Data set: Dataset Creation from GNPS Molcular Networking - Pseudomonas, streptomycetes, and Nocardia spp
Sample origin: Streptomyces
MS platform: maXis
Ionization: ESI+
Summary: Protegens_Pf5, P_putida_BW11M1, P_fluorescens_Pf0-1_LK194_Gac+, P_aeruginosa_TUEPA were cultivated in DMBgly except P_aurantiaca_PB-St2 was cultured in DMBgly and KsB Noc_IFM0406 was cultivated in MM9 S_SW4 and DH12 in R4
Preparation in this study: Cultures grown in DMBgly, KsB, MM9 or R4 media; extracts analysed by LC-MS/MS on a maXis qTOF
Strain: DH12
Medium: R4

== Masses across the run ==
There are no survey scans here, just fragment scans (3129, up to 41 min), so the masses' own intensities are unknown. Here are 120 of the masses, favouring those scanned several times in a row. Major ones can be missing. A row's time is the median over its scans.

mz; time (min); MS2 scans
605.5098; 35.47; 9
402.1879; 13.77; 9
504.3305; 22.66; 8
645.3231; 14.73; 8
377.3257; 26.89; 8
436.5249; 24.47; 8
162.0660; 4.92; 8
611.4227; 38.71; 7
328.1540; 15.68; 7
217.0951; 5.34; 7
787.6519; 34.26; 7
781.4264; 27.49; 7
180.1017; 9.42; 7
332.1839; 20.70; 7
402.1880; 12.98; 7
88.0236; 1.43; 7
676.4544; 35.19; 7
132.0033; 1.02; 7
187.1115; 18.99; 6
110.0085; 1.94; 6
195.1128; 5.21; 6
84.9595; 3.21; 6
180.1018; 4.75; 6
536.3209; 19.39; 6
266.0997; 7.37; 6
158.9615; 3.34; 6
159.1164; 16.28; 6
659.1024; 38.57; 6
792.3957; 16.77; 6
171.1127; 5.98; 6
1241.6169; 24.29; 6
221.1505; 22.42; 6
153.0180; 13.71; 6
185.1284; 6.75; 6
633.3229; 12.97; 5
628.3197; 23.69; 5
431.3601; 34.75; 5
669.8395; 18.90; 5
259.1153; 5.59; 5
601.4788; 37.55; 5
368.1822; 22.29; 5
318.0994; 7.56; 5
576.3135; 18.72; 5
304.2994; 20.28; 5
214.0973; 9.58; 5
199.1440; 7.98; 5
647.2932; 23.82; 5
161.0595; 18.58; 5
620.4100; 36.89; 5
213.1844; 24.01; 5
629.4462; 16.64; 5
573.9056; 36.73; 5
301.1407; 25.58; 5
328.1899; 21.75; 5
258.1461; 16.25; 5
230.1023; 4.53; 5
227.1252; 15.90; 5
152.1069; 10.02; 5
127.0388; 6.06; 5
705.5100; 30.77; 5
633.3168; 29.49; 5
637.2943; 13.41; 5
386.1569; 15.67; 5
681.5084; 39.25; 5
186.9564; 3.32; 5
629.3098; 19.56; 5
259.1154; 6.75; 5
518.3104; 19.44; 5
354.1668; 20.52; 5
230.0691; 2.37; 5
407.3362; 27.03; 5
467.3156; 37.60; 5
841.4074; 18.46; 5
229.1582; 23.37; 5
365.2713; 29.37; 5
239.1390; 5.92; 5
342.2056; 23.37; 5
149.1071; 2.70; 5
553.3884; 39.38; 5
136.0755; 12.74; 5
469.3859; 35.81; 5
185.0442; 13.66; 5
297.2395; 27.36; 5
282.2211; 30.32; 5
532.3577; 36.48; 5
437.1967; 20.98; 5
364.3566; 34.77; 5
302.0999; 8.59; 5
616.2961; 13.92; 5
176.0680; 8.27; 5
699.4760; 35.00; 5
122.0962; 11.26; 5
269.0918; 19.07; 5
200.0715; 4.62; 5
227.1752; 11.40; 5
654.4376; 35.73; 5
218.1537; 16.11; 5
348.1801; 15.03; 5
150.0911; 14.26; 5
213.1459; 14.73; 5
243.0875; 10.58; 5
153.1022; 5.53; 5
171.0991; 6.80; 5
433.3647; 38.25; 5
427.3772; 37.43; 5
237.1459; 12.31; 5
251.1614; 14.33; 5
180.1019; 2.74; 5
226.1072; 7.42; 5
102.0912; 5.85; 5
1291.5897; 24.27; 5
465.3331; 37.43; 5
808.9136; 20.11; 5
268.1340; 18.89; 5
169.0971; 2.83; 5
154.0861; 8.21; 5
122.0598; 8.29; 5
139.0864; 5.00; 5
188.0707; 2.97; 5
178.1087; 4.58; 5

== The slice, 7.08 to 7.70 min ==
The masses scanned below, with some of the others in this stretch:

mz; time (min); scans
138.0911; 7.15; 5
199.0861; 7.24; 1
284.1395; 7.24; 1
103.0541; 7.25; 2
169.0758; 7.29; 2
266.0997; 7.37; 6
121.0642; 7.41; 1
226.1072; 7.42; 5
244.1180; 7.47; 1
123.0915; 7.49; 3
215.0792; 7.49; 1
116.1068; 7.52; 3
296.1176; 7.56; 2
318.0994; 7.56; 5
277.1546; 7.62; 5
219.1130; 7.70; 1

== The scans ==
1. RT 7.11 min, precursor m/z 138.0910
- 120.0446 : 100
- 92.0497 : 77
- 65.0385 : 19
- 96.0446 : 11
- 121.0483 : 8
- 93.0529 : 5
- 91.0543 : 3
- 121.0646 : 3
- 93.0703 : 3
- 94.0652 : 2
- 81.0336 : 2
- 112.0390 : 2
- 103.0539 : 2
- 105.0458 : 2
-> The ion is C8H12NO+.
Assigned peaks:
  96.0446 C5H6NO+ (loss of C3H6)
  92.0497 C6H6N+ (loss of C2H6O)
  65.0385 C5H5+ (loss of C3H7NO)

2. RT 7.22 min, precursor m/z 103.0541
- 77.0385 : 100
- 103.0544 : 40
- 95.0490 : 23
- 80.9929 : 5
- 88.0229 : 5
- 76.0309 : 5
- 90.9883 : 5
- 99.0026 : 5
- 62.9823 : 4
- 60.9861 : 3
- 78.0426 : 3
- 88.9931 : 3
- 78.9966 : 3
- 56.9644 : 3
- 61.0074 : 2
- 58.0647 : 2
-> The ion is C8H7+. Another ion of the same compound would help confirm this.
Assigned peaks:
  103.0544 C8H7+ precursor
  77.0385 C6H5+ (loss of C2H2)

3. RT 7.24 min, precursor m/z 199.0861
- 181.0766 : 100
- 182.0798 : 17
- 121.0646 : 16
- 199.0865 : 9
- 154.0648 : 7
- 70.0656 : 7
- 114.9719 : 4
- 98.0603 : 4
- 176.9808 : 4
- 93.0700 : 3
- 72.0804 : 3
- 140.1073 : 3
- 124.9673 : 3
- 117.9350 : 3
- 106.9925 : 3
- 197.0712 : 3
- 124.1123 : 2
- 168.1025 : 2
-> Ion C12H11N2O+, likely [M+H]+ of C12H10N2O; structure open.
Assigned peaks:
  199.0865 C12H11N2O+ precursor
  181.0766 C12H9N2+ (loss of H2O)
  154.0648 C11H8N+ (loss of CH3NO)
  121.0646 C8H9O+ (loss of C4H2N2)

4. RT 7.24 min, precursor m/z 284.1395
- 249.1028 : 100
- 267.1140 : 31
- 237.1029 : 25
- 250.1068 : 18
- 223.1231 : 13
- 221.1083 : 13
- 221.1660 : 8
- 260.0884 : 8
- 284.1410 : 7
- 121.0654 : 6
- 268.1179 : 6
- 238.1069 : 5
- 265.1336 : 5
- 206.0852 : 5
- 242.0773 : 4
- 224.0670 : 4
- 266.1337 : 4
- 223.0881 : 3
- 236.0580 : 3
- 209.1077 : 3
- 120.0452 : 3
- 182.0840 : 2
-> Ion C16H18N3O2+, likely [M+H]+ of C16H17N3O2; structure open.
Assigned peaks:
  284.1410 C16H18N3O2+ precursor
  267.1140 C16H15N2O2+ (loss of NH3)
  249.1028 C16H13N2O+ (loss of H2O + NH3)
  237.1029 C15H13N2O+ (loss of CH5NO)
  223.1231 C15H15N2+ (loss of CH3NO2)
  221.1083 C15H13N2+ (loss of CH5NO2)
  121.0654 C8H9O+

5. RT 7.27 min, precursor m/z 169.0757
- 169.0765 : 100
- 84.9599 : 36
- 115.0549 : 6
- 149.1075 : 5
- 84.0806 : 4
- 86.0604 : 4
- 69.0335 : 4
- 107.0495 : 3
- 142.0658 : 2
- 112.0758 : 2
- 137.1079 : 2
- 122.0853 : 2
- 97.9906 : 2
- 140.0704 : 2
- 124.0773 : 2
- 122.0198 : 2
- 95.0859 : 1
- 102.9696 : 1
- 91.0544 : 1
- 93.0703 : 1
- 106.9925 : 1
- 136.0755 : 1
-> Ion formula probably C11H9N2+. A better scan would help confirm this.

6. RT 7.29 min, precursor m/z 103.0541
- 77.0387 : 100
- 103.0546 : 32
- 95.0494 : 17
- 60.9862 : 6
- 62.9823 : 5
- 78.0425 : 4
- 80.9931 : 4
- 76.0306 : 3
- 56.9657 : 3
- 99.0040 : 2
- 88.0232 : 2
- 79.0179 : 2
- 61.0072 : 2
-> The ion is C8H7+.
Assigned peaks:
  103.0546 C8H7+ precursor
  77.0387 C6H5+ (loss of C2H2)

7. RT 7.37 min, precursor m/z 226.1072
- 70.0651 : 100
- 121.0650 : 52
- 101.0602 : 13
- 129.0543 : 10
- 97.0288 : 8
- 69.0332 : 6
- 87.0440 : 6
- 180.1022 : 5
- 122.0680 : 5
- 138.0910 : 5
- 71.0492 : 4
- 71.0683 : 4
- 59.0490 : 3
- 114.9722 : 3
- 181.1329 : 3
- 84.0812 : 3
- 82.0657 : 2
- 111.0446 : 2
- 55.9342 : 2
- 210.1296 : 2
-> Ion C11H16NO4+, likely [M+H]+ of C11H15NO4; structure open.
Assigned peaks:
  180.1022 C10H14NO2+ (loss of CH2O2)
  138.0910 C8H12NO+ (loss of C3H4O3)
  129.0543 C6H9O3+ (loss of C5H7NO)
  121.0650 C8H9O+
  101.0602 C5H9O2+
  97.0288 C5H5O2+
  87.0440 C4H7O2+
  71.0492 C4H7O+
  70.0651 C4H8N+
  69.0332 C4H5O+

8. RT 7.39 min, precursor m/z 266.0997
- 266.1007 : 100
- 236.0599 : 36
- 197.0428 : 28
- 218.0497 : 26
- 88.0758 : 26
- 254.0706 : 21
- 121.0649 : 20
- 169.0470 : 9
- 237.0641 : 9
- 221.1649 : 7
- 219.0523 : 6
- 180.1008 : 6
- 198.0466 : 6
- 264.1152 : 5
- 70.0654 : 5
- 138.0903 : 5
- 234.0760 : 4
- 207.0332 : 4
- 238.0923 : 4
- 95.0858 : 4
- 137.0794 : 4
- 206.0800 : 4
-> Ion formula probably C11H17NNaO5+. Another ion of the same compound would help confirm this.

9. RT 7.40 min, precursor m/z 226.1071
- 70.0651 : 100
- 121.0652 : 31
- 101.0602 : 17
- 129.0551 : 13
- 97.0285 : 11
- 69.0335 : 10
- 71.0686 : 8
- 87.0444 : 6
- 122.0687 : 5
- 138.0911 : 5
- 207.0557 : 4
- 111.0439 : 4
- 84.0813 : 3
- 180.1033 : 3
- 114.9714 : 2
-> Ion C11H16NO4+, likely [M+H]+ of C11H15NO4; structure open.
Assigned peaks:
  138.0911 C8H12NO+ (loss of C3H4O3)
  129.0551 C6H9O3+ (loss of C5H7NO)
  121.0652 C8H9O+
  101.0602 C5H9O2+
  97.0285 C5H5O2+
  87.0444 C4H7O2+
  70.0651 C4H8N+
  69.0335 C4H5O+

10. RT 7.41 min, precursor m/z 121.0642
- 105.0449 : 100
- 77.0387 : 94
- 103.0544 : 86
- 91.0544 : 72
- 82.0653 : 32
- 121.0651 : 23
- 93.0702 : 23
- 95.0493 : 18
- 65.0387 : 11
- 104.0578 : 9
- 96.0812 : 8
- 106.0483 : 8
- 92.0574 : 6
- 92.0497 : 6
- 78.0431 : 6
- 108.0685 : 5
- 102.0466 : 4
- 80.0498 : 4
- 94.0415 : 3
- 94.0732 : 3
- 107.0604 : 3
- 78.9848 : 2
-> The ion is C8H9O+.
Assigned peaks:
  121.0651 C8H9O+ precursor
  103.0544 C8H7+ (loss of H2O)
  95.0493 C6H7O+ (loss of C2H2)
  93.0702 C7H9+ (loss of CO)
  91.0544 C7H7+ (loss of CH2O)
  77.0387 C6H5+ (loss of C2H4O)
  65.0387 C5H5+ (loss of C3H4O)

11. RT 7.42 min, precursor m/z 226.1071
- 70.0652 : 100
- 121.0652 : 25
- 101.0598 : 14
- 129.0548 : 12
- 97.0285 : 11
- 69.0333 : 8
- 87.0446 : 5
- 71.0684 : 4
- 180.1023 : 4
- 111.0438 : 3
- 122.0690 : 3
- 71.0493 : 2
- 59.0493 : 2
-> Ion C11H16NO4+, likely [M+H]+ of C11H15NO4; structure open.
Assigned peaks:
  129.0548 C6H9O3+ (loss of C5H7NO)
  121.0652 C8H9O+
  101.0598 C5H9O2+
  97.0285 C5H5O2+
  87.0446 C4H7O2+
  70.0652 C4H8N+
  69.0333 C4H5O+

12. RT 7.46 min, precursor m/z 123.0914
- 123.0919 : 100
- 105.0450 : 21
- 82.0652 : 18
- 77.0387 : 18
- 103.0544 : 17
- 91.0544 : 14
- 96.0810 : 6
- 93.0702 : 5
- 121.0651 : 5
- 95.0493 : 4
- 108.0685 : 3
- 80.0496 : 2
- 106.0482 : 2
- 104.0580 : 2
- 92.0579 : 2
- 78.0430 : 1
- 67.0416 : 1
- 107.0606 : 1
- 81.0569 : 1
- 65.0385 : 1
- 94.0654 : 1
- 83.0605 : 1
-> The ion is C7H11N2+.

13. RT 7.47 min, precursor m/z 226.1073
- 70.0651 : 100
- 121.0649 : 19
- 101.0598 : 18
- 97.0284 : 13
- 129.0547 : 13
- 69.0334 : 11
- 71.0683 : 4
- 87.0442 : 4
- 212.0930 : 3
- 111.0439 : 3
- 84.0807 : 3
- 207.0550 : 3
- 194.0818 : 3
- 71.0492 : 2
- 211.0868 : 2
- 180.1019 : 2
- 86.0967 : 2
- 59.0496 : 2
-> Ion C11H16NO4+, likely [M+H]+ of C11H15NO4; structure open.
Assigned peaks:
  129.0547 C6H9O3+ (loss of C5H7NO)
  121.0649 C8H9O+
  101.0598 C5H9O2+
  97.0284 C5H5O2+
  70.0651 C4H8N+
  69.0334 C4H5O+

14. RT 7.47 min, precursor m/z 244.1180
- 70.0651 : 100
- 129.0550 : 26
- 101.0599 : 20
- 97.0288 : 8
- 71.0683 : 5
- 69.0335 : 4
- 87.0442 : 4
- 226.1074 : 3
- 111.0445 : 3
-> Ion C11H18NO5+, likely [M+H]+ of C11H17NO5; structure open. Likely class: Carboxylic acids and derivatives.
Assigned peaks:
  129.0550 C6H9O3+
  101.0599 C5H9O2+
  97.0288 C5H5O2+
  70.0651 C4H8N+
  69.0335 C4H5O+

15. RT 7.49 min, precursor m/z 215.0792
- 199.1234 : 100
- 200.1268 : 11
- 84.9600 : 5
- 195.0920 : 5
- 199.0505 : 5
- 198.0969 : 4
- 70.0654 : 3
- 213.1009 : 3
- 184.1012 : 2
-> The ion is C10H12N2NaO2+. Another ion of the same compound would help confirm this. Some main peaks are unassigned, so the spectrum may be mixed.

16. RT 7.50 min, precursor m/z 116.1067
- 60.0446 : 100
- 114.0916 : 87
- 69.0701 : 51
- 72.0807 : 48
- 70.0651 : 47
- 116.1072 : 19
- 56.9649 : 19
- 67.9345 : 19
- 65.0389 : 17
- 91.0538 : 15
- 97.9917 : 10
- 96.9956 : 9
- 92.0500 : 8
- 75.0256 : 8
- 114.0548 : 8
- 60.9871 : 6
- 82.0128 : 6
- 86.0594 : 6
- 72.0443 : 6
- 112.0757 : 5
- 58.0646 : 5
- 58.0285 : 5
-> The ion is C6H14NO+.
Assigned peaks:
  116.1072 C6H14NO+ precursor
  86.0594 C4H8NO+ (loss of C2H6)
  72.0807 C4H10N+ (loss of C2H4O)
  72.0443 C3H6NO+ (loss of C3H8)
  70.0651 C4H8N+ (loss of C2H6O)
  69.0701 C5H9+ (loss of CH5NO)
  60.0446 C2H6NO+ (loss of C4H8)
  58.0646 C3H8N+ (loss of C3H6O)
  58.0285 C2H4NO+ (loss of C4H10)

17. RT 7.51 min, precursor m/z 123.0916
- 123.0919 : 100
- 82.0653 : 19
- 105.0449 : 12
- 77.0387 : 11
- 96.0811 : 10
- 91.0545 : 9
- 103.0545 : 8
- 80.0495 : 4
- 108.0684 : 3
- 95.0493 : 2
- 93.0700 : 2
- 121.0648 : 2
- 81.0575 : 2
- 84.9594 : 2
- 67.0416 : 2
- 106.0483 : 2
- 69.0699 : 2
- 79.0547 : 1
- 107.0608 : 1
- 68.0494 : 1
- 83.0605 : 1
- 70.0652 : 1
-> The ion is C7H11N2+.
Assigned peaks:
  123.0919 C7H11N2+ precursor
  108.0684 C6H8N2+•
  107.0608 C6H7N2+ (loss of CH4)
  96.0811 C6H10N+ (loss of HCN)
  83.0605 C4H7N2+ (loss of C3H4)
  82.0653 C5H8N+ (loss of C2H3N)
  80.0495 C5H6N+ (loss of C2H5N)
  79.0547 C6H7+ (loss of CH4N2)
  77.0387 C6H5+ (loss of CH6N2)
  70.0652 C4H8N+ (loss of C3H3N)
  69.0699 C5H9+ (loss of C2H2N2)
  68.0494 C4H6N+ (loss of C3H5N)

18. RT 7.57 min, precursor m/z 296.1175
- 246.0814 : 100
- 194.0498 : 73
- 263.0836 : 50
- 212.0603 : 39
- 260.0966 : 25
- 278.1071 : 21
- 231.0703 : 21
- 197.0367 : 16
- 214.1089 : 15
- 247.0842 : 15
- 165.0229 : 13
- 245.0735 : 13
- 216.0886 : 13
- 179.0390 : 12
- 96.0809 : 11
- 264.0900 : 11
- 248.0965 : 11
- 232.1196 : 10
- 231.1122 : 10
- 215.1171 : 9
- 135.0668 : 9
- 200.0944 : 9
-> Ion formula probably C12H18N5O2S+.
Assigned peaks:
  278.1071 C12H16N5OS+ (loss of H2O)
  263.0836 C11H13N5OS+•
  260.0966 C12H14N5S+ (loss of 2 H2O)
  248.0965 C11H14N5S+ (loss of CH4O2)
  246.0814 C11H12N5S+
  245.0735 C11H11N5S+•
  232.1196 C11H14N5O+ (loss of CH4OS)
  231.0703 C11H11N4S+
  216.0886 C10H10N5O+
  214.1089 C11H12N5+
  212.0603 C7H10N5OS+ (loss of C5H8O)
  200.0944 C10H10N5+
  197.0367 C6H7N5OS+•
  194.0498 C7H8N5S+
  179.0390 C7H7N4S+
  165.0229 C6H5N4S+
  135.0668 C6H7N4+
  96.0809 C6H10N+

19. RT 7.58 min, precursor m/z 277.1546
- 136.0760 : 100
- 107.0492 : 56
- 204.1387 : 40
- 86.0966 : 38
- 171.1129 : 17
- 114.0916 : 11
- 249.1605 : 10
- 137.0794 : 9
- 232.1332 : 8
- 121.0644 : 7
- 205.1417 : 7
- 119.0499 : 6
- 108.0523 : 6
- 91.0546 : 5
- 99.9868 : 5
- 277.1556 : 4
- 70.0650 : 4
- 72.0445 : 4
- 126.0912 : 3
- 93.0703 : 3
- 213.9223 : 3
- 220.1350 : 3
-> C15H20N2O3, seen as [M+H]+. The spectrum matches Cyclo(Tyr-Leu), CC(C)CC1NC(=O)C(Cc2ccc(O)cc2)NC1=O (MSI level 2). Regioisomers cannot be ruled out by MS2.
Assigned peaks:
  277.1556 C15H21N2O3+ precursor
  249.1605 C14H21N2O2+ (loss of CO)
  232.1332 C14H18NO2+ (loss of CH3NO)
  204.1387 C13H18NO+ (loss of C2H3NO2)
  171.1129 C8H15N2O2+
  136.0760 C8H10NO+
  126.0912 C7H12NO+
  121.0644 C8H9O+
  119.0499 C8H7O+
  114.0916 C6H12NO+
  107.0492 C7H7O+
  91.0546 C7H7+
  86.0966 C5H12N+
  72.0445 C3H6NO+

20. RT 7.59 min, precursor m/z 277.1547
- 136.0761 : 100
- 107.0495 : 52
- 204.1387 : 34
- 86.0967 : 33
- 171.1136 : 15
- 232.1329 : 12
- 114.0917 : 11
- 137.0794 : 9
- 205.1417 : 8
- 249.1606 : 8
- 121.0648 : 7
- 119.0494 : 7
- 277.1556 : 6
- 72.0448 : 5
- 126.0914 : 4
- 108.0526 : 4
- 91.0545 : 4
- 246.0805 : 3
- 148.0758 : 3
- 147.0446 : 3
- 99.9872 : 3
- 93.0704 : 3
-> C15H20N2O3, seen as [M+H]+. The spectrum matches Cyclo(Tyr-Leu), CC(C)CC1NC(=O)C(Cc2ccc(O)cc2)NC1=O (MSI level 2). Isomers are not excluded.
Assigned peaks:
  277.1556 C15H21N2O3+ precursor
  249.1606 C14H21N2O2+ (loss of CO)
  232.1329 C14H18NO2+ (loss of CH3NO)
  204.1387 C13H18NO+ (loss of C2H3NO2)
  171.1136 C8H15N2O2+
  148.0758 C9H10NO+
  147.0446 C9H7O2+
  136.0761 C8H10NO+
  126.0914 C7H12NO+
  121.0648 C8H9O+
  119.0494 C8H7O+
  114.0917 C6H12NO+
  107.0495 C7H7O+
  91.0545 C7H7+
  86.0967 C5H12N+
  72.0448 C3H6NO+

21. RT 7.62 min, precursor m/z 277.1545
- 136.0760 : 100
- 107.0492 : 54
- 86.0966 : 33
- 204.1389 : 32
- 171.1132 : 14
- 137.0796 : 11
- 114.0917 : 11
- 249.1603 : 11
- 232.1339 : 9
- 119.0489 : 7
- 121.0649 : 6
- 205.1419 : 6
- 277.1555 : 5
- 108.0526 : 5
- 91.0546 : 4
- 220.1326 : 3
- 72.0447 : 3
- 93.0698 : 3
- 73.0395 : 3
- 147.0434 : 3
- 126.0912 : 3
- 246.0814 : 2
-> C15H20N2O3, seen as [M+H]+. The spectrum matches Cyclo(Tyr-Leu), CC(C)CC1NC(=O)C(Cc2ccc(O)cc2)NC1=O (MSI level 2). Regioisomers cannot be ruled out by MS2.
Assigned peaks:
  277.1555 C15H21N2O3+ precursor
  249.1603 C14H21N2O2+ (loss of CO)
  232.1339 C14H18NO2+ (loss of CH3NO)
  204.1389 C13H18NO+ (loss of C2H3NO2)
  171.1132 C8H15N2O2+
  147.0434 C9H7O2+
  136.0760 C8H10NO+
  126.0912 C7H12NO+
  121.0649 C8H9O+
  119.0489 C8H7O+
  114.0917 C6H12NO+
  107.0492 C7H7O+
  91.0546 C7H7+
  86.0966 C5H12N+
  73.0395 C2H5N2O+
  72.0447 C3H6NO+

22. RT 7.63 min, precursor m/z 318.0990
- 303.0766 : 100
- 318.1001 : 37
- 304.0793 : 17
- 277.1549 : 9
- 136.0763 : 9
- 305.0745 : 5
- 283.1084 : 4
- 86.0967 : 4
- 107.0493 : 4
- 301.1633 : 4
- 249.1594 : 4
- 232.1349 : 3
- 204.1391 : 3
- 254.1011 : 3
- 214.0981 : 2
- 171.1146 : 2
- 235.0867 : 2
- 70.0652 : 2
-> Ion formula probably C12H17N5NaO2S+. Another ion of the same compound would help confirm this.
Assigned peaks:
  318.1001 C12H17N5NaO2S+ precursor
  303.0766 C11H14N5NaO2S+•
  136.0763 C8H10NO+

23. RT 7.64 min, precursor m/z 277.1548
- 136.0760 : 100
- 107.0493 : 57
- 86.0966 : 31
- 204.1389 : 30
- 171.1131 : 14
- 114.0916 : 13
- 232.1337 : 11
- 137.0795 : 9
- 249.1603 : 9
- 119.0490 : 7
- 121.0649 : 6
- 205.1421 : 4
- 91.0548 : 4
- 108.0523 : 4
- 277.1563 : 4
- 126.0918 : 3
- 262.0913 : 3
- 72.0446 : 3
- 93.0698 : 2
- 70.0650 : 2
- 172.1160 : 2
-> Putatively Cyclo(Tyr-Leu) (C15H20N2O3, [M+H]+): c1(O)ccc(CC2NC(=O)C(CC(C)C)NC2=O)cc1 Regioisomers cannot be ruled out by MS2.
Assigned peaks:
  277.1563 C15H21N2O3+ precursor
  249.1603 C14H21N2O2+ (loss of CO)
  232.1337 C14H18NO2+ (loss of CH3NO)
  204.1389 C13H18NO+ (loss of C2H3NO2)
  171.1131 C8H15N2O2+
  136.0760 C8H10NO+
  126.0918 C7H12NO+
  121.0649 C8H9O+
  119.0490 C8H7O+
  114.0916 C6H12NO+
  107.0493 C7H7O+
  91.0548 C7H7+
  86.0966 C5H12N+
  72.0446 C3H6NO+

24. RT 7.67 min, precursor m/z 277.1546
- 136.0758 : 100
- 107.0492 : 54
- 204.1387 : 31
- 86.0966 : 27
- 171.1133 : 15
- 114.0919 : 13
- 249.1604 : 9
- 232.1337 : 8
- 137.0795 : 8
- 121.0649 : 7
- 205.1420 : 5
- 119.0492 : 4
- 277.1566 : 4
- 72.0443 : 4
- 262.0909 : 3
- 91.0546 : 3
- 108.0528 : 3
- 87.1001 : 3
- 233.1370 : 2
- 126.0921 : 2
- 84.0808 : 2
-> Putatively Cyclo(Tyr-Leu) (C15H20N2O3, [M+H]+): N1C(=O)C(Cc2ccc(O)cc2)NC(=O)C1CC(C)C Stereochemistry is not determined. (Organic acids and derivatives > Carboxylic acids and derivatives).
Assigned peaks:
  277.1566 C15H21N2O3+ precursor
  249.1604 C14H21N2O2+ (loss of CO)
  232.1337 C14H18NO2+ (loss of CH3NO)
  204.1387 C13H18NO+ (loss of C2H3NO2)
  171.1133 C8H15N2O2+
  136.0758 C8H10NO+
  126.0921 C7H12NO+
  121.0649 C8H9O+
  119.0492 C8H7O+
  114.0919 C6H12NO+
  107.0492 C7H7O+
  91.0546 C7H7+
  86.0966 C5H12N+
  84.0808 C5H10N+
  72.0443 C3H6NO+

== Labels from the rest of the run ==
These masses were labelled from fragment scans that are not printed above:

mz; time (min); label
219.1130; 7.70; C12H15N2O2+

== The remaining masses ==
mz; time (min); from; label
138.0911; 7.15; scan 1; C8H12NO+
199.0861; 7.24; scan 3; probably C12H10N2O [M+H]+
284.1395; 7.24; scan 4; probably C16H17N3O2 [M+H]+
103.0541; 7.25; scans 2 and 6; probably C8H7+
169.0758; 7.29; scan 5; tentatively C11H9N2+
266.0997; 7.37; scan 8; tentatively C11H17NNaO5+
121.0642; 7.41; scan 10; C8H9O+
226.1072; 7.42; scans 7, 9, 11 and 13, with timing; probably [M+H-H2O]+ of the molecule that gives 244.1180 (C11H17NO5)
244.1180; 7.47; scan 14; probably C11H17NO5 [M+H]+
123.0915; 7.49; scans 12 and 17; probably C7H11N2+
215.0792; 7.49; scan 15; probably C10H12N2NaO2+ (the spectrum may be mixed)
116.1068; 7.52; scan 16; C6H14NO+
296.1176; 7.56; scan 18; tentatively C12H18N5O2S+
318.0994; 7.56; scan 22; tentatively C12H17N5NaO2S+
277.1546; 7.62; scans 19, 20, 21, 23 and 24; putatively Cyclo(Tyr-Leu) or an isomer, C15H20N2O3 [M+H]+

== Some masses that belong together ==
- At 7.47 min, 2 masses probably come from one molecule, C11H17NO5: 244.1180 [M+H]+ and 226.1072 [M+H-H2O]+.